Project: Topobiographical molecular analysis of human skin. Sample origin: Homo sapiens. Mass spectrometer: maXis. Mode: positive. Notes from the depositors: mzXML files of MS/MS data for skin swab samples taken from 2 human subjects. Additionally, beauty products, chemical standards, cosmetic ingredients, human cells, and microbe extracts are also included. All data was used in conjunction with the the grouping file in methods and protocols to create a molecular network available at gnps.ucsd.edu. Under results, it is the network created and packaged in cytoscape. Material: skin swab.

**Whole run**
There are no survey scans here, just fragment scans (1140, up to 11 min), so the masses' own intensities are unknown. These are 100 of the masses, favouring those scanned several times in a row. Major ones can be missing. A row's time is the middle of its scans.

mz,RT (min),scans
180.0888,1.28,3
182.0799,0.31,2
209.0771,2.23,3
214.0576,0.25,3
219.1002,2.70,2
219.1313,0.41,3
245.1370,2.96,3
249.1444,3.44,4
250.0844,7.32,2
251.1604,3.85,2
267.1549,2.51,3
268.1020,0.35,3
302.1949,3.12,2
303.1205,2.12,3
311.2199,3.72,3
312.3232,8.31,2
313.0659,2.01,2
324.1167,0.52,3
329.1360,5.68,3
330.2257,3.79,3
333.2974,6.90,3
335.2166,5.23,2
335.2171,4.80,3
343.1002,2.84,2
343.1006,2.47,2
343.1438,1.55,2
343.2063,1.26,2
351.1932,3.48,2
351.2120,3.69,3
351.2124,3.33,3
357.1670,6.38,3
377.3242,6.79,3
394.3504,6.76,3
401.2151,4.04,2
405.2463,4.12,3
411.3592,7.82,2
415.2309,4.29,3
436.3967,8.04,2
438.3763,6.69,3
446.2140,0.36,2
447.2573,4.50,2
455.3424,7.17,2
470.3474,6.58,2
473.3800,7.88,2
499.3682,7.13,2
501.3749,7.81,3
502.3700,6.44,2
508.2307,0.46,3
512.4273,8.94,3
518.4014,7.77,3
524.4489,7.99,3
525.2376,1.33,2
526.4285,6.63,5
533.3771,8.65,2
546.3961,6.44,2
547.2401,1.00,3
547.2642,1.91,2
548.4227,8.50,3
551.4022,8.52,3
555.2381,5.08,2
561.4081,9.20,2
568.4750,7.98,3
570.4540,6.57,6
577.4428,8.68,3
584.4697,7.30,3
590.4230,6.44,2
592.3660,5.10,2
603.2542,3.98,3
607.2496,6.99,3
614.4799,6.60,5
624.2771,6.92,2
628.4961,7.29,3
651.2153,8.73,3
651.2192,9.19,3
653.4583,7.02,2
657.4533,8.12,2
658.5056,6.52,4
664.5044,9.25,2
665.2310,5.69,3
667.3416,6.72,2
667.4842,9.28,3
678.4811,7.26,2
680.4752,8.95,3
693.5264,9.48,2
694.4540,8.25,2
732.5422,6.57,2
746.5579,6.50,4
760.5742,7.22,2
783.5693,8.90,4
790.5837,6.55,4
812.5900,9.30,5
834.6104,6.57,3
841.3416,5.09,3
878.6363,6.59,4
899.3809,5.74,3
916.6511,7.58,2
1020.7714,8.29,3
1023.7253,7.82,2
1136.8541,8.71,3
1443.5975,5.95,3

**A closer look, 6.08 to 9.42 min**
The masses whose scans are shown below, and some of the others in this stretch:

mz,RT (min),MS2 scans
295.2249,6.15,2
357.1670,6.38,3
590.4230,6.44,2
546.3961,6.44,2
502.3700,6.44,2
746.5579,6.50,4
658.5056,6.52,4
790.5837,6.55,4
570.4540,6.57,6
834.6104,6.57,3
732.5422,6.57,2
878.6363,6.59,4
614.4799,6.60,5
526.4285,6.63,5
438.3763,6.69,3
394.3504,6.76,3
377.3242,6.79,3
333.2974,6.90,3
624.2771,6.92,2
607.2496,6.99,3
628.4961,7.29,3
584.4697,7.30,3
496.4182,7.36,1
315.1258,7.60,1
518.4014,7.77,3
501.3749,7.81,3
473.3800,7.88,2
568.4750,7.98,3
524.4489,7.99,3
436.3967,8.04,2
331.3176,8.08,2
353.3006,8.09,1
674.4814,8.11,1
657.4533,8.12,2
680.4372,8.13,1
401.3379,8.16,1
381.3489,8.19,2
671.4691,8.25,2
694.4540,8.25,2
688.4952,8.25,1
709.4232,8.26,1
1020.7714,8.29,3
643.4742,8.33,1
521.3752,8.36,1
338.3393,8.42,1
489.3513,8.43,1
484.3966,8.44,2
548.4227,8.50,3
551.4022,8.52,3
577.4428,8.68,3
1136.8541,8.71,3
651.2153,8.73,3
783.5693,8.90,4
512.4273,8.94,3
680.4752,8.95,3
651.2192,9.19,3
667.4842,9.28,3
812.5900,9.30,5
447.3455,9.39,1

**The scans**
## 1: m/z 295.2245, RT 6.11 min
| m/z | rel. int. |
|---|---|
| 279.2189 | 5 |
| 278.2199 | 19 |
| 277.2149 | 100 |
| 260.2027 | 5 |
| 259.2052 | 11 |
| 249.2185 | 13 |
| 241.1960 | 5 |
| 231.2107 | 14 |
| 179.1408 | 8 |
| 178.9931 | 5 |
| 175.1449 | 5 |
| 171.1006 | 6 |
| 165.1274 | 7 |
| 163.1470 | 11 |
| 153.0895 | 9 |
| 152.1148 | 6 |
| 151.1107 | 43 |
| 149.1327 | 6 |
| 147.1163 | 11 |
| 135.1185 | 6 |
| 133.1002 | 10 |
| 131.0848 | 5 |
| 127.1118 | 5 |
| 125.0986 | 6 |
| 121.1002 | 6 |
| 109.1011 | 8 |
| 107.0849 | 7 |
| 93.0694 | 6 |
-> Composition C16H32NaO3+; not identified further.
Fragment ions: 277.2149: C16H30NaO2+ (H2O lost); 249.2185: C15H30NaO+ (CH2O2 lost); 179.1408: C10H20NaO+ (C6H12O2 lost); 151.1107: C10H15O+; 149.1327: C11H17+; 147.1163: C11H15+; 133.1002: C10H13+; 127.1118: C8H15O+ (C8H17NaO2 lost); 121.1002: C9H13+; 109.1011: C8H13+; 107.0849: C8H11+; 93.0694: C7H9+

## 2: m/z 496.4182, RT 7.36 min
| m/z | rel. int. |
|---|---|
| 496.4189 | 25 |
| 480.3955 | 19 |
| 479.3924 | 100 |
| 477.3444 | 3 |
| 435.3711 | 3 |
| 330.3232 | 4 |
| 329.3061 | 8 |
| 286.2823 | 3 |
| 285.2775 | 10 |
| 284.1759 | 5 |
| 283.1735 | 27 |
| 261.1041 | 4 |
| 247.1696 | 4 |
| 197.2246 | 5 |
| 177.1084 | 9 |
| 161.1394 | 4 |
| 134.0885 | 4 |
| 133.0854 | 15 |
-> Likely formula C26H54O7 ([M+NH4]+, ion C26H58NO7+). Likely class: Organooxygen compounds.
Fragment ions: 496.4189: precursor; 479.3924: C26H55O7+ (NH3 lost); 283.1735: C12H27O7+; 247.1696: C16H23O2+; 197.2246: C14H29+
Structure candidates for C26H54O7 [M+NH4]+, most likely first: 3,6,9,12,15,18-Hexaoxadotriacontan-1-ol, CCCCCCCCCCCCCCOCCOCCOCCOCCOCCOCCO: 0.52; other: 0.48

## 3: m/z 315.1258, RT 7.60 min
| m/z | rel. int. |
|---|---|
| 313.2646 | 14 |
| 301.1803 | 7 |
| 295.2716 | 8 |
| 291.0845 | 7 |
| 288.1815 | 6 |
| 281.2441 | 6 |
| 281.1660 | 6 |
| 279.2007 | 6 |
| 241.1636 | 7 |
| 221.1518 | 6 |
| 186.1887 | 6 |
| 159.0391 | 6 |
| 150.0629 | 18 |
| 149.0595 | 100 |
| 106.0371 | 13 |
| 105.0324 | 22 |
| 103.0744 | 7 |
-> [M+H]+ of C18H18O5, probably Diethylene glycol dibenzoate, O=C(OCCOCCOC(=O)c1ccccc1)c1ccccc1.
Fragment ions: 149.0595: C9H9O2+ (*CCOC(=O)c1ccccc1); 105.0324: C7H5O+ benzoyl; 103.0744: C5H11O2+
Structure candidates for C18H18O5 [M+H]+, most likely first: Diethylene glycol dibenzoate, O=C(OCCOCCOC(=O)c1ccccc1)c1ccccc1: 0.84; other: 0.16

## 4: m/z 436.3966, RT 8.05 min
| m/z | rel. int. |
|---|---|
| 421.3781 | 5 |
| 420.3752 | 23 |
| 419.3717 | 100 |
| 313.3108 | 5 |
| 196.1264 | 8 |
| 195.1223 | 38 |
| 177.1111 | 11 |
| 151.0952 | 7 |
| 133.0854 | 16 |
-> Tentatively 2-[2-[2-(2-hexadecoxyethoxy)ethoxy]ethoxy]ethanol, CCCCCCCCCCCCCCCCOCCOCCOCCOCCO or a related isomer (C24H50O5, [M+NH4]+). Likely class: Organooxygen compounds.
Fragment ions: 419.3717: C24H51O5+ (NH3 lost); 195.1223: C8H19O5+; 151.0952: C6H15O4+

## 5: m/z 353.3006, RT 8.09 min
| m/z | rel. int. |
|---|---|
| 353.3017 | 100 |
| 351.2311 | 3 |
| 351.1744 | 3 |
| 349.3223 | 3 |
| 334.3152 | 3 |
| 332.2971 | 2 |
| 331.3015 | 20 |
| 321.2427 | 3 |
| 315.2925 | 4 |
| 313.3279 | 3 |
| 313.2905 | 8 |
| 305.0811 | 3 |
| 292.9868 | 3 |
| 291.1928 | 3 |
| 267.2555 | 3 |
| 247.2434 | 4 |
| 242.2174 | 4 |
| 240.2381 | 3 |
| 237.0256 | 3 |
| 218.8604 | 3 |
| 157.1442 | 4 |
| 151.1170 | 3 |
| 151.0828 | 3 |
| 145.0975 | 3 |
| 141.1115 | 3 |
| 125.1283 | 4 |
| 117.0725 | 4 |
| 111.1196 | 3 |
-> Composition C20H42NaO3+; not identified further. Another ion of the same compound would help confirm this.

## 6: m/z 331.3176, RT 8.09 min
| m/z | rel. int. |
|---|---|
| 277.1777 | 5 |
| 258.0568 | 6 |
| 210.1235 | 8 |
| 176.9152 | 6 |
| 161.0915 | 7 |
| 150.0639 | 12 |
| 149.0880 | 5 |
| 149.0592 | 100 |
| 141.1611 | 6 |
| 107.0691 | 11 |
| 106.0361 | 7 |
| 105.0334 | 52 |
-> Tentative composition C20H43O3+. A better scan would help confirm this.

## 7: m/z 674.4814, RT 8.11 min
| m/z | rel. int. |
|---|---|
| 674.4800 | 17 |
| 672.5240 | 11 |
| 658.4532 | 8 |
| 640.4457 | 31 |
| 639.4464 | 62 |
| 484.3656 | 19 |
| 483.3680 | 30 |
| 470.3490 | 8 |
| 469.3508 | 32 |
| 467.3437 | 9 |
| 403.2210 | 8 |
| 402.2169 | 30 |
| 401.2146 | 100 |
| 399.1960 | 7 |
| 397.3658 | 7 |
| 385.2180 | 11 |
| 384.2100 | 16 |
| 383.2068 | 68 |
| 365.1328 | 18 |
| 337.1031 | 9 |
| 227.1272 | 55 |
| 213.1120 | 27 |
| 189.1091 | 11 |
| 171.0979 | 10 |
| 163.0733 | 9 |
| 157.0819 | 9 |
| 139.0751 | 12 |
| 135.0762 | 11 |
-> Composition C36H68NO10+; not identified further. Likely class: Glycerolipids.
Fragment ions: 674.4800: precursor; 658.4532: C35H64NO10+ (CH4 lost); 640.4457: C35H62NO9+; 639.4464: C36H63O9+ (H2O + NH3 lost); 484.3656: C27H50NO6+ (C9H18O4 lost); 483.3680: C28H51O6+ (C8H17NO4 lost); 470.3490: C26H48NO6+; 469.3508: C27H49O6+; 401.2146: C20H33O8+; 397.3658: C25H49O3+; 385.2180: C20H33O7+; 227.1272: C12H19O4+; 213.1120: C11H17O4+; 189.1091: C9H17O4+; 163.0733: C10H11O2+; 139.0751: C8H11O2+

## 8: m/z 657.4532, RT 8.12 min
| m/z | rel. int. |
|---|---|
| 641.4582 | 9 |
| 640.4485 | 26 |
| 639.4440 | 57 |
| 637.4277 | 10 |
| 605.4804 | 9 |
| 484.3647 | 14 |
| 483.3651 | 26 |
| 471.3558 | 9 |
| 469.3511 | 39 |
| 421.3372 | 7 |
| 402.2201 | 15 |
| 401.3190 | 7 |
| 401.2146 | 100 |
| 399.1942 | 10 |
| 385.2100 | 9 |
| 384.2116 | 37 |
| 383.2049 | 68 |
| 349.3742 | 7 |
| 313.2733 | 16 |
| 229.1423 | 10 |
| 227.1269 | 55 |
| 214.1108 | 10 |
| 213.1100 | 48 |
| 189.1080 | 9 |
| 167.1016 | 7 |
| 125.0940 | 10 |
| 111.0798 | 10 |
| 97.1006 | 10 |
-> Tentative composition C36H65O10+.
Fragment ions: 639.4440: C36H63O9+ (H2O lost); 483.3651: C28H51O6+ (C8H14O4 lost); 469.3511: C27H49O6+ (C9H16O4 lost); 401.2146: C20H33O8+; 383.2049: C20H31O7+; 313.2733: C19H37O3+; 229.1423: C12H21O4+; 227.1269: C12H19O4+; 213.1100: C11H17O4+; 125.0940: C8H13O+; 111.0798: C7H11O+; 97.1006: C7H13+

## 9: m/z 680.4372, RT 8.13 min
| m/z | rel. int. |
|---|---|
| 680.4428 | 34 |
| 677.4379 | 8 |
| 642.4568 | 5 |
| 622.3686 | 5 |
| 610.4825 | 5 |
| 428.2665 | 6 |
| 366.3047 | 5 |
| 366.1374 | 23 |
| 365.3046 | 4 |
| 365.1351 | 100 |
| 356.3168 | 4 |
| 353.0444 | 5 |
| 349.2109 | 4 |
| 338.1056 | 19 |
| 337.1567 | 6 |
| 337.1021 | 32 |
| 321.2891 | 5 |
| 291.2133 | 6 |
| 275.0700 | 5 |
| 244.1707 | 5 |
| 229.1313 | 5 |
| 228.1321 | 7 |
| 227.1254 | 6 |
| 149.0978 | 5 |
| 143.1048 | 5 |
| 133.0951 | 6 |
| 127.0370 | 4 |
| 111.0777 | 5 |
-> Likely formula C37H58O10 ([M+NH4]+, ion C37H62NO10+). A better scan would help confirm this.
Fragment ions: 428.2665: C22H38NO7+; 365.3046: C23H41O3+; 365.1351: C22H21O5+; 356.3168: C21H42NO3+; 349.2109: C24H29O2+; 338.1056: C12H20NO10+; 337.1567: C25H21O+; 291.2133: C15H31O5+; 275.0700: C18H11O3+; 244.1707: C16H22NO+; 227.1254: C12H19O4+; 143.1048: C8H15O2+; 127.0370: C6H7O3+

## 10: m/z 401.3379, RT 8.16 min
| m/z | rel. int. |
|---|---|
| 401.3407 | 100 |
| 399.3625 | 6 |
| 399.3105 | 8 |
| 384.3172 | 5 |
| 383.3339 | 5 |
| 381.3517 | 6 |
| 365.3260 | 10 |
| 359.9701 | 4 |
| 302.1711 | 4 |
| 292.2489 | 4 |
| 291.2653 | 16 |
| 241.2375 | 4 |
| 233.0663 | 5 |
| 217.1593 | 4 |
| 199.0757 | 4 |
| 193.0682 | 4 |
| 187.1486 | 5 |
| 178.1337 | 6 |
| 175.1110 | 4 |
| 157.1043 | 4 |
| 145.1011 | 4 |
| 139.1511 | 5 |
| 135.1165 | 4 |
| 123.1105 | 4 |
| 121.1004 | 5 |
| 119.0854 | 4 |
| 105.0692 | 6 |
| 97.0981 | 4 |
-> Composition C27H45O2+; not identified further. A better scan would help confirm this.

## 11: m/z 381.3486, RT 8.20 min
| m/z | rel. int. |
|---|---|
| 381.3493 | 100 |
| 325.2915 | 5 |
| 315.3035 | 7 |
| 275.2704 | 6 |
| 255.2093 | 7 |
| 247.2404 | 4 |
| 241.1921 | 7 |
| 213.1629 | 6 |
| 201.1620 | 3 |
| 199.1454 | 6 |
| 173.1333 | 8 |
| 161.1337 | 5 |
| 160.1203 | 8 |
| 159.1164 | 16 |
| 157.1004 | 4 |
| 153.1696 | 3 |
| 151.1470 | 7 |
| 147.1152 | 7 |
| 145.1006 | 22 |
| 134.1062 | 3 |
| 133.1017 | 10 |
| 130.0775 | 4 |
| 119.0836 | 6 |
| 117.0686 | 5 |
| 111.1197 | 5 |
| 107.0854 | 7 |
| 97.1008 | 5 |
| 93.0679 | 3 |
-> Tentative composition C28H45+. Likely class: Steroids and steroid derivatives. A better scan would help confirm this.
Fragment ions: 381.3493: precursor; 315.3035: C23H39+ (C5H6 lost); 275.2704: C20H35+ (C8H10 lost); 255.2093: C19H27+ (C9H18 lost); 247.2404: C18H31+ (C10H14 lost); 241.1921: C18H25+ (C10H20 lost); 213.1629: C16H21+ (C12H24 lost); 201.1620: C15H21+ (C13H24 lost); 199.1454: C15H19+ (C13H26 lost); 173.1333: C13H17+; 159.1164: C12H15+; 157.1004: C12H13+; 151.1470: C11H19+; 147.1152: C11H15+; 145.1006: C11H13+; 133.1017: C10H13+; 119.0836: C9H11+; 117.0686: C9H9+; 107.0854: C8H11+; 97.1008: C7H13+; 93.0679: C7H9+

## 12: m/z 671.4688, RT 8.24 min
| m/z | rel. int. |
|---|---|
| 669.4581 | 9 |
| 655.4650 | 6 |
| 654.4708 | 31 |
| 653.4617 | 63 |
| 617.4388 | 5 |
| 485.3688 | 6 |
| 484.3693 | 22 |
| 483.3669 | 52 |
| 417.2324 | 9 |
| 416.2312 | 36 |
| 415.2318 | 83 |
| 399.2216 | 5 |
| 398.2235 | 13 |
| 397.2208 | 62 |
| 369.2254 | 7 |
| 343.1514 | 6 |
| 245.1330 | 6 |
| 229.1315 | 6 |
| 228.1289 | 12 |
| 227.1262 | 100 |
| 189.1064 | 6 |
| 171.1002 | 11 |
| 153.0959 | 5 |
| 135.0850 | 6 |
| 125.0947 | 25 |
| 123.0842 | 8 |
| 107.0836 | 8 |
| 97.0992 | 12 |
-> Tentative composition C37H67O10+.
Fragment ions: 653.4617: C37H65O9+ (H2O lost); 617.4388: C37H61O7+ (3 H2O lost); 483.3669: C28H51O6+ (C9H16O4 lost); 415.2318: C21H35O8+; 399.2216: C17H35O10+; 397.2208: C21H33O7+; 369.2254: C20H33O6+; 343.1514: C20H23O5+; 245.1330: C19H17+; 227.1262: C12H19O4+; 171.1002: C9H15O3+; 125.0947: C8H13O+; 107.0836: C8H11+; 97.0992: C7H13+

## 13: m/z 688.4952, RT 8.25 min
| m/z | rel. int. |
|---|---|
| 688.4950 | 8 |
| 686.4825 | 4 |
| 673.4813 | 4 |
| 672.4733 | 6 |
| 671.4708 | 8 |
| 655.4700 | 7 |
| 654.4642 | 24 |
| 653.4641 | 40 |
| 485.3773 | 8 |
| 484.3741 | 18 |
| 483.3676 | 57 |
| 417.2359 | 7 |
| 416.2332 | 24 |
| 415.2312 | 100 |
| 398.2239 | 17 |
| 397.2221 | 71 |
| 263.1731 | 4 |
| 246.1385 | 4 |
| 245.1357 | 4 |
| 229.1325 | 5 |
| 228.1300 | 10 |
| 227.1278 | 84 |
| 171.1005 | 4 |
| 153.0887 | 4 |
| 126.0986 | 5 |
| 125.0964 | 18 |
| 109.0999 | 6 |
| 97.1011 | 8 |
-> Tentative composition C37H70NO10+.
Fragment ions: 688.4950: precursor; 671.4708: C37H67O10+ (NH3 lost); 653.4641: C37H65O9+ (H2O + NH3 lost); 483.3676: C28H51O6+; 415.2312: C21H35O8+; 245.1357: C12H21O5+; 227.1278: C12H19O4+; 125.0964: C8H13O+; 109.0999: C8H13+; 97.1011: C7H13+

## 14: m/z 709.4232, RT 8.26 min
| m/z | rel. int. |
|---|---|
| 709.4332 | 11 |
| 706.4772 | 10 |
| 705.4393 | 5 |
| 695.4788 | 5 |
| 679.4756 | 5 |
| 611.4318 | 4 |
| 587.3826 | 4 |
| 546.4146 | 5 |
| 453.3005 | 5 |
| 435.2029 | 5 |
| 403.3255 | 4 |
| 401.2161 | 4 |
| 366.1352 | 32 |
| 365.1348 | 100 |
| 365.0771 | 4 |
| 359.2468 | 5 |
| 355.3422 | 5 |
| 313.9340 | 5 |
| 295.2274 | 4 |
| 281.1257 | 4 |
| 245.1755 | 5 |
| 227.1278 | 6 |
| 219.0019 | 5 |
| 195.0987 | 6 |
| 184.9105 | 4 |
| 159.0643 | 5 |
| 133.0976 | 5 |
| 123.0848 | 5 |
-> Tentative composition C37H66KO10+. Another ion of the same compound would help confirm this.
Fragment ions: 709.4332: precursor; 611.4318: C33H64KO7+ (C4H2O3 lost); 401.2161: C20H33O8+; 295.2274: C18H31O3+; 281.1257: C17H22KO+; 245.1755: C13H25O4+; 227.1278: C12H19O4+; 219.0019: C9H8KO4+; 195.0987: C11H15O3+; 159.0643: C7H11O4+

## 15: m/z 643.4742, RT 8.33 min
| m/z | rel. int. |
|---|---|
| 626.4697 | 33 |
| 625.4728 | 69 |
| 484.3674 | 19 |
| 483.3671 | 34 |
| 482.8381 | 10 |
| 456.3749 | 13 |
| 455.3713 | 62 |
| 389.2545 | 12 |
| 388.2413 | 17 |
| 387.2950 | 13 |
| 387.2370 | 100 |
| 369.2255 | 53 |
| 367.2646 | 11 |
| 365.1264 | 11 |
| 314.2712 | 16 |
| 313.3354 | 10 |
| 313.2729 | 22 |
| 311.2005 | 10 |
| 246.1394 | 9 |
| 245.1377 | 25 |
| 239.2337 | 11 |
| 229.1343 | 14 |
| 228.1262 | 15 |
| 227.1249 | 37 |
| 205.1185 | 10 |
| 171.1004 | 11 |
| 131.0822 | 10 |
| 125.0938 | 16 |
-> Tentative composition C36H67O9+.
Fragment ions: 483.3671: C28H51O6+ (C8H16O3 lost); 455.3713: C27H51O5+ (C9H16O4 lost); 389.2545: C20H37O7+; 387.2370: C20H35O7+; 369.2255: C20H33O6+; 367.2646: C18H39O7+; 313.2729: C19H37O3+; 311.2005: C21H27O2+; 245.1377: C12H21O5+; 239.2337: C16H31O+; 227.1249: C12H19O4+; 171.1004: C9H15O3+; 125.0938: C8H13O+

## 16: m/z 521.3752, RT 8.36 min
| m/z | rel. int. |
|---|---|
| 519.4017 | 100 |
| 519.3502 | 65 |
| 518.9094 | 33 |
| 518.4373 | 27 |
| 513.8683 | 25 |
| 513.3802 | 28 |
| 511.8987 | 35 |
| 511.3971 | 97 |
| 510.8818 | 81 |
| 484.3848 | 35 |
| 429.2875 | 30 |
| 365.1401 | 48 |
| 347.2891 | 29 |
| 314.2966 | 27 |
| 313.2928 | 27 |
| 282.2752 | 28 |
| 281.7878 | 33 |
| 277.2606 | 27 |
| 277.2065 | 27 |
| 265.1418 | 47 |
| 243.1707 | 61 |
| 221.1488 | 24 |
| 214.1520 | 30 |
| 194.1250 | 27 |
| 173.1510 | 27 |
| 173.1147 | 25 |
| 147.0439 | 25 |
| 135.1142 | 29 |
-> Tentative composition C29H54NaO6+. Another ion of the same compound would help confirm this.

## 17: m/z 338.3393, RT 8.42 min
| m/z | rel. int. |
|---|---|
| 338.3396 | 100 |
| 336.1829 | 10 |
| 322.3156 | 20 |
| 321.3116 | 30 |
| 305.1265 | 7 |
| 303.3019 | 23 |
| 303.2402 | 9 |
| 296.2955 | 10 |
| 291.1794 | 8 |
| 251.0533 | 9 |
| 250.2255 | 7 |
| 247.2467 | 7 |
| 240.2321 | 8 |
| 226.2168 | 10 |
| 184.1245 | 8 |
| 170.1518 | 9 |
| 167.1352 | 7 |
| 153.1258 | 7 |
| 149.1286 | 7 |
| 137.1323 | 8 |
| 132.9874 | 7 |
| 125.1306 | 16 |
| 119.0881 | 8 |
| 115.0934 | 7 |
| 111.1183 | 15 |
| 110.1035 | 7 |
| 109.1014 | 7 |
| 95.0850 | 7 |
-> Tentative composition C22H44NO+.
Fragment ions: 338.3396: precursor; 321.3116: C22H41O+ (NH3 lost); 303.3019: C22H39+ (H2O + NH3 lost); 296.2955: C19H38NO+ (C3H6 lost); 240.2321: C15H30NO+ (C7H14 lost); 226.2168: C14H28NO+ (C8H16 lost); 170.1518: C10H20NO+ (C12H24 lost); 153.1258: C10H17O+ (C12H27N lost); 137.1323: C10H17+; 125.1306: C9H17+; 109.1014: C8H13+; 95.0850: C7H11+

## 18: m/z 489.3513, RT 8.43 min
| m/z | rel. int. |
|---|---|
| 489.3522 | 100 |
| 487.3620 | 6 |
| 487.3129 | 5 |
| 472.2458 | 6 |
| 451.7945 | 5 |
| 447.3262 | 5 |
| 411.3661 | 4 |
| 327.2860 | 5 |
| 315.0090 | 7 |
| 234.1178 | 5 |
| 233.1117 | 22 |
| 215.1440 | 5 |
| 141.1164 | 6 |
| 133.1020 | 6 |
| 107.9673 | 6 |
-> Tentative composition C28H50NaO5+. Another ion of the same compound would help confirm this.

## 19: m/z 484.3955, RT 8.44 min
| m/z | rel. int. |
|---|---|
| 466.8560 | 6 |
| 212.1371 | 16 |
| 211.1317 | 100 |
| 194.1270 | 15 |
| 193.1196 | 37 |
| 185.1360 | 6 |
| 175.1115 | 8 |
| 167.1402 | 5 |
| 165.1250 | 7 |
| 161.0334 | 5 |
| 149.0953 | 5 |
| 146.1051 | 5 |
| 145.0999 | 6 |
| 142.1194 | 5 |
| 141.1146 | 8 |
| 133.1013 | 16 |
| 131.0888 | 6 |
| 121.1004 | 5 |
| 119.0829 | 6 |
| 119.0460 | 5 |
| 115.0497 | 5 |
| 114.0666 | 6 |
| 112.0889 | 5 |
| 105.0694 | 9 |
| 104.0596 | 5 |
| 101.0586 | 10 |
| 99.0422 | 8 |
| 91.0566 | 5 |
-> Tentative composition C28H54NO5+.
Fragment ions: 211.1317: C12H19O3+; 193.1196: C12H17O2+; 175.1115: C12H15O+; 167.1402: C11H19O+; 165.1250: C11H17O+; 149.0953: C10H13O+; 145.0999: C11H13+; 133.1013: C10H13+; 121.1004: C9H13+; 105.0694: C8H9+; 101.0586: C5H9O2+; 99.0422: C5H7O2+

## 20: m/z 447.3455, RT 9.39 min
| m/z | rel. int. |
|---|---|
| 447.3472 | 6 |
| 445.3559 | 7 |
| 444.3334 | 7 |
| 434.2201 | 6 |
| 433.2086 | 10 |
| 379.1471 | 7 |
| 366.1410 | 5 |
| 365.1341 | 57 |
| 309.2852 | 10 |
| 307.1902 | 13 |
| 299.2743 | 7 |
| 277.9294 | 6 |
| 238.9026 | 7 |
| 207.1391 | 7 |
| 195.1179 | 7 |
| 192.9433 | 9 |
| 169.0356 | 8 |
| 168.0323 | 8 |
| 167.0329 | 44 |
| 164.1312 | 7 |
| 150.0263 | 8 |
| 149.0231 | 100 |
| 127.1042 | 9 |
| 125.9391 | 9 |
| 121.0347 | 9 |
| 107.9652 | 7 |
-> Composition C28H47O4+; not identified further. Likely class: Benzene and substituted derivatives.
Fragment ions: 447.3472: precursor; 307.1902: C18H27O4+ (C10H20 lost); 299.2743: C22H35+ (C6H12O4 lost); 207.1391: C13H19O2+; 195.1179: C15H15+; 167.0329: C8H7O4+; 149.0231: C8H5O3+

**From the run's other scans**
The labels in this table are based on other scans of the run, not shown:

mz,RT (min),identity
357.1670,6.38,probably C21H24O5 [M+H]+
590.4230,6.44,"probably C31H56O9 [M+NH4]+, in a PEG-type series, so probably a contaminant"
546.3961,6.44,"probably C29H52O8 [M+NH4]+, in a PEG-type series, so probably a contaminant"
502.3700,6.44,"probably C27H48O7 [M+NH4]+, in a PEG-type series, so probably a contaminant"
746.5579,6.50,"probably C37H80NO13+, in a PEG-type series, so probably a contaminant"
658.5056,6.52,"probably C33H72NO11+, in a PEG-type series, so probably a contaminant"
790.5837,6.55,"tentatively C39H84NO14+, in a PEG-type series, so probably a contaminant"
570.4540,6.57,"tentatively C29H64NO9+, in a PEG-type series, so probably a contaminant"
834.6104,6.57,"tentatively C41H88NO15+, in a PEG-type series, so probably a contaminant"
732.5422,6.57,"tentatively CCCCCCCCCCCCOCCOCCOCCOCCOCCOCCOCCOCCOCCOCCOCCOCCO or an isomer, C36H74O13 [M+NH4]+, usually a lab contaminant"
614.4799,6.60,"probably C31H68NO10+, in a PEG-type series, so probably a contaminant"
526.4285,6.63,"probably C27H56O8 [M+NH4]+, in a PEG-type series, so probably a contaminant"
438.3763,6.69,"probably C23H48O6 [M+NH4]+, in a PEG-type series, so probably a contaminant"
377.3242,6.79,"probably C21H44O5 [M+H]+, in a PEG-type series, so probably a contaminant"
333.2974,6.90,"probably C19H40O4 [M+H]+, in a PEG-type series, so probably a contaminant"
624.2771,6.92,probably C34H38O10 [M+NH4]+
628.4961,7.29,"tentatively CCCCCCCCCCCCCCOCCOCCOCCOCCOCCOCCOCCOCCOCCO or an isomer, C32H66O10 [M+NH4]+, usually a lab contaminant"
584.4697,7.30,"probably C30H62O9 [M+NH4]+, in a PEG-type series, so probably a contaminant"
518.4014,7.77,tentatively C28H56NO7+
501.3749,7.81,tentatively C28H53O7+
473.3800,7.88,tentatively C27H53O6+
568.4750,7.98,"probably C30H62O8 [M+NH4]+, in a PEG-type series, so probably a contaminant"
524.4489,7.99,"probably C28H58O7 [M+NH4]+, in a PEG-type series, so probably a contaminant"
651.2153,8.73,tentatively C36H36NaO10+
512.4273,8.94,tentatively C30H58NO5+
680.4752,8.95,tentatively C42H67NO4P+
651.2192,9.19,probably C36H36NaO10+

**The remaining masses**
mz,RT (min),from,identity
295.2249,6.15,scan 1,C16H32NaO3+
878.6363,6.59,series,"likely an ethoxylated polymer, in a series with steps of C2H4O"
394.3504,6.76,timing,"probably [M+NH4]+ of the molecule that gives 377.3242 (C21H44O5), in a PEG-type series, so probably a contaminant"
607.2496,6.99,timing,probably [M+H]+ of the molecule that gives 624.2771 (C34H38O10)
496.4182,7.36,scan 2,"probably C26H54O7 [M+NH4]+, in a PEG-type series, so probably a contaminant"
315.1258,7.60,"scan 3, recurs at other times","likely Diethylene glycol dibenzoate, C18H18O5 [M+H]+, usually a lab contaminant (perhaps background, or a peak's tail)"
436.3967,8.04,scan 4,"tentatively 2-[2-[2-(2-hexadecoxyethoxy)ethoxy]ethoxy]ethanol or an isomer, C24H50O5 [M+NH4]+, usually a lab contaminant"
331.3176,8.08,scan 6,tentatively C20H43O3+
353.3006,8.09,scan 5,probably C20H42NaO3+
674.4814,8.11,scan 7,C36H68NO10+
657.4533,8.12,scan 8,tentatively C36H65O10+
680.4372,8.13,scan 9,probably C37H58O10 [M+NH4]+
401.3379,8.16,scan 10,probably C27H45O2+
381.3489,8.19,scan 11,tentatively C28H45+
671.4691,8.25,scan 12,tentatively C37H67O10+
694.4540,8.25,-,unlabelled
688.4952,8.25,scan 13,tentatively C37H70NO10+
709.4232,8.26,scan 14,tentatively C37H66KO10+
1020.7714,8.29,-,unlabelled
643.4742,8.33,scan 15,tentatively C36H67O9+
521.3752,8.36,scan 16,tentatively C29H54NaO6+
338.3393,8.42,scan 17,tentatively C22H44NO+
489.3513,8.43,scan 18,tentatively C28H50NaO5+
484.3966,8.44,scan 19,tentatively C28H54NO5+
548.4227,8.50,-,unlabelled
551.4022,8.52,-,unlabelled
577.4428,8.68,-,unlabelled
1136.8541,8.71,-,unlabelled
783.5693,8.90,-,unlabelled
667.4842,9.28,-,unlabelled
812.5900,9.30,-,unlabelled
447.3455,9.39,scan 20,C28H47O4+

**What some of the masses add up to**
- At 6.79 min, 2 masses probably come from one molecule, C21H44O5, in a PEG-type series, so probably a contaminant: 377.3242 [M+H]+ and 394.3504 [M+NH4]+.
- At 6.92 min, 2 masses probably come from one molecule, C34H38O10: 624.2771 [M+NH4]+ and 607.2496 [M+H]+.